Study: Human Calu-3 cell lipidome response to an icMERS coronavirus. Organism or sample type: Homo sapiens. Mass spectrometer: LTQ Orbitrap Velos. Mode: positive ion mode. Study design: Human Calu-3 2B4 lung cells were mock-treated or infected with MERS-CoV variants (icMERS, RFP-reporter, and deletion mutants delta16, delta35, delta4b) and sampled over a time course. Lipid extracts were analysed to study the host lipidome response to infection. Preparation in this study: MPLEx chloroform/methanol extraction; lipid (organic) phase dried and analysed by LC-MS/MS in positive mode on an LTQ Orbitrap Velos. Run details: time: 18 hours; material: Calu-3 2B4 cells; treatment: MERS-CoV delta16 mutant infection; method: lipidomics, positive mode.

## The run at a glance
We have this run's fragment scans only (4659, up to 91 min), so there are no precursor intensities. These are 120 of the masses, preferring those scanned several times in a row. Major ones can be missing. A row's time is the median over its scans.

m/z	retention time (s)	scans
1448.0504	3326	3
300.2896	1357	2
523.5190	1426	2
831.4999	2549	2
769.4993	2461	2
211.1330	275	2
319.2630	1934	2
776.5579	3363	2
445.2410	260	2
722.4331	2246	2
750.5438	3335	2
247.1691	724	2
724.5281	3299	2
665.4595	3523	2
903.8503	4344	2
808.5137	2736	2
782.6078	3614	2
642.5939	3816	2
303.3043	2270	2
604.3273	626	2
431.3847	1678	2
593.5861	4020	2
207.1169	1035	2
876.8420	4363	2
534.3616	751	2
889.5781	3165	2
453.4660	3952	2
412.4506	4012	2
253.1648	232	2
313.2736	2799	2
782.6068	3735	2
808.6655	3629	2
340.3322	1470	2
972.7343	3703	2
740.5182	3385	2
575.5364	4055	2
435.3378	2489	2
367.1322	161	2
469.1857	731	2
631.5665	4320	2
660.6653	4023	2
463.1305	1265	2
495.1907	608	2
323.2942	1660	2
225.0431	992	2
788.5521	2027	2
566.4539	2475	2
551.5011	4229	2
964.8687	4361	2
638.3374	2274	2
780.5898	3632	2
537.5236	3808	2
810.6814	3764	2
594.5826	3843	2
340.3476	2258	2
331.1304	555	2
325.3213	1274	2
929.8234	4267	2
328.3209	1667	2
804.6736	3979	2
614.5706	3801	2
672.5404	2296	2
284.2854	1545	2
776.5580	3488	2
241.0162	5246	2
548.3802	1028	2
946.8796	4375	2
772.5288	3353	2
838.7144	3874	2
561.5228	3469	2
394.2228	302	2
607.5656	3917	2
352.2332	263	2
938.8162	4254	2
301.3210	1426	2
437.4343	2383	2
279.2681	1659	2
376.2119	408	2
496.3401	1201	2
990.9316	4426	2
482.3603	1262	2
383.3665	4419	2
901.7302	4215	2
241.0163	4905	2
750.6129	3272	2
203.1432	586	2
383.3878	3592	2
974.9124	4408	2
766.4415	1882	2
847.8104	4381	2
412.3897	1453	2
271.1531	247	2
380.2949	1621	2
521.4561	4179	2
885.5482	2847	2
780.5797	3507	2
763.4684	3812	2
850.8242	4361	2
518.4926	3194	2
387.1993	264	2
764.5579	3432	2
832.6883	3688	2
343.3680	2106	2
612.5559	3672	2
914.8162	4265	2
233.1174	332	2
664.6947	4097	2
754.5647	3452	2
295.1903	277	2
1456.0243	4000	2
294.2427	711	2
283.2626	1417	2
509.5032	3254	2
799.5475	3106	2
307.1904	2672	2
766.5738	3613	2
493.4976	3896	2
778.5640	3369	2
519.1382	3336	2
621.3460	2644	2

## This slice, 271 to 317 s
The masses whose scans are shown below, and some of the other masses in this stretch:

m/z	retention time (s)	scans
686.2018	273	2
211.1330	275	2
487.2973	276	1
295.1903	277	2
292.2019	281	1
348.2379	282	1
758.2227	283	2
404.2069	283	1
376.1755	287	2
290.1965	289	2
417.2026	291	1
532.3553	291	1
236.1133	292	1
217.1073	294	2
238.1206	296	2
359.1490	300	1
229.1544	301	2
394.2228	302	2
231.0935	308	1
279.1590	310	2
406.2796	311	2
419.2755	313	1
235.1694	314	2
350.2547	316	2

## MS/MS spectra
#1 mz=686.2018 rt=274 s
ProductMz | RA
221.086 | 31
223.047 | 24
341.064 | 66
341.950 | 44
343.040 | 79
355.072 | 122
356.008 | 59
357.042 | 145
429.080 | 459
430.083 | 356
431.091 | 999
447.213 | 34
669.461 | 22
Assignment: Likely siloxane background ion. This scan alone may not settle the call. (p = 0.93)

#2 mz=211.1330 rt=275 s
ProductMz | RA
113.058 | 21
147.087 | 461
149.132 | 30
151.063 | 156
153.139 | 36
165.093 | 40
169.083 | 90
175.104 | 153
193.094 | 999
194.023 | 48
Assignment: Composition C12H19O3+; not identified further. This scan alone may not settle the call. Much of the strong signal is not assigned to this ion.

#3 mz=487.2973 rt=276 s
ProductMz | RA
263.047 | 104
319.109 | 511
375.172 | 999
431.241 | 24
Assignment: Fragments: 375.172 C21H28O4P+, 319.109 C17H20O4P+, 263.047 C13H12O4P+. Tentatively CC(C)(C)c1cc2c(c(C(C)(C)C)c1)OP(=O)(O)Oc1c(cc(C(C)(C)C)cc1C(C)(C)C)C2 (C29H43O4P, [M+H]+). (p = 0.54).
Possible structures for C29H43O4P [M+H]+ (probability): 0.54 CC(C)(C)c1cc2c(c(C(C)(C)C)c1)OP(=O)(O)Oc1c(cc(C(C)(C)C)cc1C(C)(C)C)C2; 0.04 CC(C)(C)c1ccc2c(C(C)(C)C)c1Cc1c(C(C)(C)C)ccc(c1C(C)(C)C)OP(=O)(O)O2; 0.04 COP1(=O)Oc2c(cc(C(C)(C)C)cc2C(C)(C)C)-c2cc(C(C)(C)C)cc(C(C)(C)C)c2O1; 0.04 CC(C)(C)c1cc2c(c(C(C)(C)C)c1)Cc1c(cc(C(C)(C)C)cc1C(C)(C)C)OP(=O)(O)O2; 0.34 none of these

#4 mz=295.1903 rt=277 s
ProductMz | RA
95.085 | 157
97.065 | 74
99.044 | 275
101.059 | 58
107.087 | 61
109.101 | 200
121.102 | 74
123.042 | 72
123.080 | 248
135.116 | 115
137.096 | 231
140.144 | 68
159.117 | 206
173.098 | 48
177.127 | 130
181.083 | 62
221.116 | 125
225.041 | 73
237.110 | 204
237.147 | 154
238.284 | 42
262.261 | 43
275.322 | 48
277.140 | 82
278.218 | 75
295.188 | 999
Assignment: Ion formula probably C17H27O4+. This scan alone may not settle the call. (p = 0.79)

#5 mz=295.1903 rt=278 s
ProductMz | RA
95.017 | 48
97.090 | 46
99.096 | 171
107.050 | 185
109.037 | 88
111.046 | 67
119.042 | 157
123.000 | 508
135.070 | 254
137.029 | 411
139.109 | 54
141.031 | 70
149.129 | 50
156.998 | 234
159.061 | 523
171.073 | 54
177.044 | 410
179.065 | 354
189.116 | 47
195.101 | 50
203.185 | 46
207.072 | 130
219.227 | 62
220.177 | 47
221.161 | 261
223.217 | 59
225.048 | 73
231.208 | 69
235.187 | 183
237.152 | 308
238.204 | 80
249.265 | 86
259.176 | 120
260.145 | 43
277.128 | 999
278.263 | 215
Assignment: Peaks explained: 195.101 C11H15O3+, 107.050 C7H7O+. Ion formula probably C17H27O4+. Much of the strong signal is not assigned to this ion.

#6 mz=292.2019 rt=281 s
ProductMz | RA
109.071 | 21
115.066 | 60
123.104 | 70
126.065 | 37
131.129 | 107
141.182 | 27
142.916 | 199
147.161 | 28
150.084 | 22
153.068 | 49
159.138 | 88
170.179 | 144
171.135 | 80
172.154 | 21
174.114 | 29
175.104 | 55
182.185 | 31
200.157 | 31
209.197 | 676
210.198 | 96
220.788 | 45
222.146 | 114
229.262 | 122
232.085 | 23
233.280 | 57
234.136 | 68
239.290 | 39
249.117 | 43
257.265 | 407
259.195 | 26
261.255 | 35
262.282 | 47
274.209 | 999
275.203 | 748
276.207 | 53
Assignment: Ion formula probably C16H26N3O2+. This scan alone may not settle the call.

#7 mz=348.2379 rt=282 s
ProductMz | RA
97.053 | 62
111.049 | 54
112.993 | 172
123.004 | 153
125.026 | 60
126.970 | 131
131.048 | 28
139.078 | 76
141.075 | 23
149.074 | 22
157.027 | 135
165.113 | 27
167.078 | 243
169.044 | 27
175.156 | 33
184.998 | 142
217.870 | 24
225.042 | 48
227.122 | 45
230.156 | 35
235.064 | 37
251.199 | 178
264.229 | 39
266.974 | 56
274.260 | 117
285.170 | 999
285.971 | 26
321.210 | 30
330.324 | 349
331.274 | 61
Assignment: Composition C17H34NO6+; not identified further. This scan alone may not settle the call.

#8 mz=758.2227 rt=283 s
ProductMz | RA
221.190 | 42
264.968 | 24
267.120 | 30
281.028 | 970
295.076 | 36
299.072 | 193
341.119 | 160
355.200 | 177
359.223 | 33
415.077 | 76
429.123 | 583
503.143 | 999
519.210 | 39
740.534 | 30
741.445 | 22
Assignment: Likely siloxane background ion. This scan alone may not settle the call. (p = 0.93)

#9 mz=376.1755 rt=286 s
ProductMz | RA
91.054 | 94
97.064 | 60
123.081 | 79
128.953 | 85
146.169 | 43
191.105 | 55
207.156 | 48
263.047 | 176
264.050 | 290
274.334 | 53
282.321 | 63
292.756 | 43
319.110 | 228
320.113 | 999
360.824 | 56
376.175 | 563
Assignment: Losses from the precursor: C4H8 to 320.113. Ion formula probably C20H26NO6+. This scan alone may not settle the call. (p = 0.81)

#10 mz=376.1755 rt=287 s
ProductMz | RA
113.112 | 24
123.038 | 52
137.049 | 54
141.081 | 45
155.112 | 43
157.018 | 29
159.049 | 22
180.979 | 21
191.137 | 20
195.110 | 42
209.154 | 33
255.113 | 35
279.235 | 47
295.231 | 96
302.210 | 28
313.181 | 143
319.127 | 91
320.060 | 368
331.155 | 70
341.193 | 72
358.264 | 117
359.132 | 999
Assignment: Ion formula probably C20H26NO6+. This scan alone may not settle the call. Much of the strong signal is not assigned to this ion.

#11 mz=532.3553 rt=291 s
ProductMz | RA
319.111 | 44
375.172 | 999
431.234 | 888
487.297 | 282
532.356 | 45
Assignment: Losses from the precursor: C2H7N to 487.297. Tentative formulas, best first: C31H51NO4P+, score 0.36.

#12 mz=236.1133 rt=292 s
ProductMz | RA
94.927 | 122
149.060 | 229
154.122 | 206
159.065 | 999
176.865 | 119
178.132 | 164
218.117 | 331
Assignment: [M+NH4]+ of C9H14O6, probably triacetin, CC(=O)OCC(COC(C)=O)OC(C)=O.

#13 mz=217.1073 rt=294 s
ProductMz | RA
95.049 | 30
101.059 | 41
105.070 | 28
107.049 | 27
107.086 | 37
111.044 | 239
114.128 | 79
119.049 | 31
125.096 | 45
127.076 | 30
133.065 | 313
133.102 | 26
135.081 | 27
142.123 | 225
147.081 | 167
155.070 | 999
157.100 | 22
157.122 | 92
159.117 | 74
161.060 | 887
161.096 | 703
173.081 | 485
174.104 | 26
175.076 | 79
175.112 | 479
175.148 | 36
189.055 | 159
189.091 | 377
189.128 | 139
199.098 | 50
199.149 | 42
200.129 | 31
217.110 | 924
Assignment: Fragments with one fitting formula: 173.081 C8H13O4+, 157.122 C9H17O2+, 155.070 C8H11O3+, 111.044 C6H7O2+.

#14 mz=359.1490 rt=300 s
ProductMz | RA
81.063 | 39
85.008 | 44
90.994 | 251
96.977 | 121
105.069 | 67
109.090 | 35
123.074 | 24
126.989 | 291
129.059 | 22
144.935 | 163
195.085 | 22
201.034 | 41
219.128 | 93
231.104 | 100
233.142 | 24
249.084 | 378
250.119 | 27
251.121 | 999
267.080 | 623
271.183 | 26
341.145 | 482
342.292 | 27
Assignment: Composition C20H23O6+; not identified further. This scan alone may not settle the call. Much of the strong signal is not assigned to this ion.

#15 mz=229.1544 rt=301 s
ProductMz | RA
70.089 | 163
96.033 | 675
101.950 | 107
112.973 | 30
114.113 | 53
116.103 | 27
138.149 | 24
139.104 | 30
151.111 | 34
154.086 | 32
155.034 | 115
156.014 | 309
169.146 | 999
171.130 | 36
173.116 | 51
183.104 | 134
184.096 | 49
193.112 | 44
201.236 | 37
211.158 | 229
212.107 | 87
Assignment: Composition C11H21N2O3+; not identified further. This scan alone may not settle the call.

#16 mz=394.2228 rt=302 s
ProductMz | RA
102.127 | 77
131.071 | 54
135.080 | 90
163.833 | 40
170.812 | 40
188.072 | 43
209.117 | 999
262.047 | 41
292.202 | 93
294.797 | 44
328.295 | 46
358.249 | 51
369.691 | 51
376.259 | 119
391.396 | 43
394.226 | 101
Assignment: Ion formula probably C21H32NO6+. (p = 0.74)

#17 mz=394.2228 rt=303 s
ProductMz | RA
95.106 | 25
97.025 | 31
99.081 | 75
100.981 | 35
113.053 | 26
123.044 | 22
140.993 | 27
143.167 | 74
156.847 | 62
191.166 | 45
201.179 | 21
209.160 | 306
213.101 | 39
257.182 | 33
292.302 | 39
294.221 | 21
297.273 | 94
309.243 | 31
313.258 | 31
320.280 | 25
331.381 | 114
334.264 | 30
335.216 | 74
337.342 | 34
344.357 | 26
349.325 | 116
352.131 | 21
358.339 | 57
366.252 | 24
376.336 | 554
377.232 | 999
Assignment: Ion formula probably C21H32NO6+. This scan alone may not settle the call. Much of the strong signal is not assigned to this ion.

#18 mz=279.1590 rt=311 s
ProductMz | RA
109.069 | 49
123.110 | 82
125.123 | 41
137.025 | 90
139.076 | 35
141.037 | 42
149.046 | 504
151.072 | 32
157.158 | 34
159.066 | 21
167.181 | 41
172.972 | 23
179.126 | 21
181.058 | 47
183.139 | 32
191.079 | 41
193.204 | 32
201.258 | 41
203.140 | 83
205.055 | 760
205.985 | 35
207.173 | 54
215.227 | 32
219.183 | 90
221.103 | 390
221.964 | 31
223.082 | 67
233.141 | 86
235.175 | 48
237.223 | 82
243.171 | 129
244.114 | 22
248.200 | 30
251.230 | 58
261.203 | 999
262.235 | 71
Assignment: Composition C16H23O4+; not identified further. This scan alone may not settle the call. Much of the strong signal is not assigned to this ion.

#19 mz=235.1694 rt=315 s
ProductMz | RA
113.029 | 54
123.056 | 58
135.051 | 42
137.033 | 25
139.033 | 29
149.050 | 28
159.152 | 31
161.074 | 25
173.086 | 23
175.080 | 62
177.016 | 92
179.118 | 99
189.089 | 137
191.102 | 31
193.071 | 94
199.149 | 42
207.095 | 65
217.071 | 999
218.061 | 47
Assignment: Ion formula probably C15H23O2+. This scan alone may not settle the call. Much of the strong signal is not assigned to this ion.

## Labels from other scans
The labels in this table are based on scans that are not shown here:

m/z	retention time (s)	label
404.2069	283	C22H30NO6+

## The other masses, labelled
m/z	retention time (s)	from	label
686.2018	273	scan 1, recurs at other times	probably a siloxane background ion (perhaps background, or a peak's tail)
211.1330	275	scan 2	probably C12H19O3+ (the spectrum may be mixed)
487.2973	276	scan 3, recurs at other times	tentatively CC(C)(C)c1cc2c(c(C(C)(C)C)c1)OP(=O)(O)Oc1c(cc(C(C)(C)C)cc1C(C)(C)C)C2, C29H43O4P [M+H]+, usually a lab contaminant (perhaps background, or a peak's tail)
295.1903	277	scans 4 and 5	tentatively C17H27O4+
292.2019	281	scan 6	tentatively C16H26N3O2+
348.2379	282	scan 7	probably C17H34NO6+
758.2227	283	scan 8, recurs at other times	probably a siloxane background ion (perhaps background, or a peak's tail)
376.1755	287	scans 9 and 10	tentatively C20H26NO6+
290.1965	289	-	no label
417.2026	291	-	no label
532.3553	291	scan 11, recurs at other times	no label (perhaps background, or a peak's tail)
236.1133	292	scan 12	likely triacetin, C9H14O6 [M+NH4]+
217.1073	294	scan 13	no label
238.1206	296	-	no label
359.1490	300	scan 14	probably C20H23O6+ (the spectrum may be mixed)
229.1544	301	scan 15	probably C11H21N2O3+
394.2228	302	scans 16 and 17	tentatively C21H32NO6+
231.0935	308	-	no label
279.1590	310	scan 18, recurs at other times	probably C16H23O4+ (the spectrum may be mixed) (perhaps background, or a peak's tail)
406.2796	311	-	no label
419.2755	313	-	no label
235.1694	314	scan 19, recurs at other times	tentatively C15H23O2+ (the spectrum may be mixed) (perhaps background, or a peak's tail)
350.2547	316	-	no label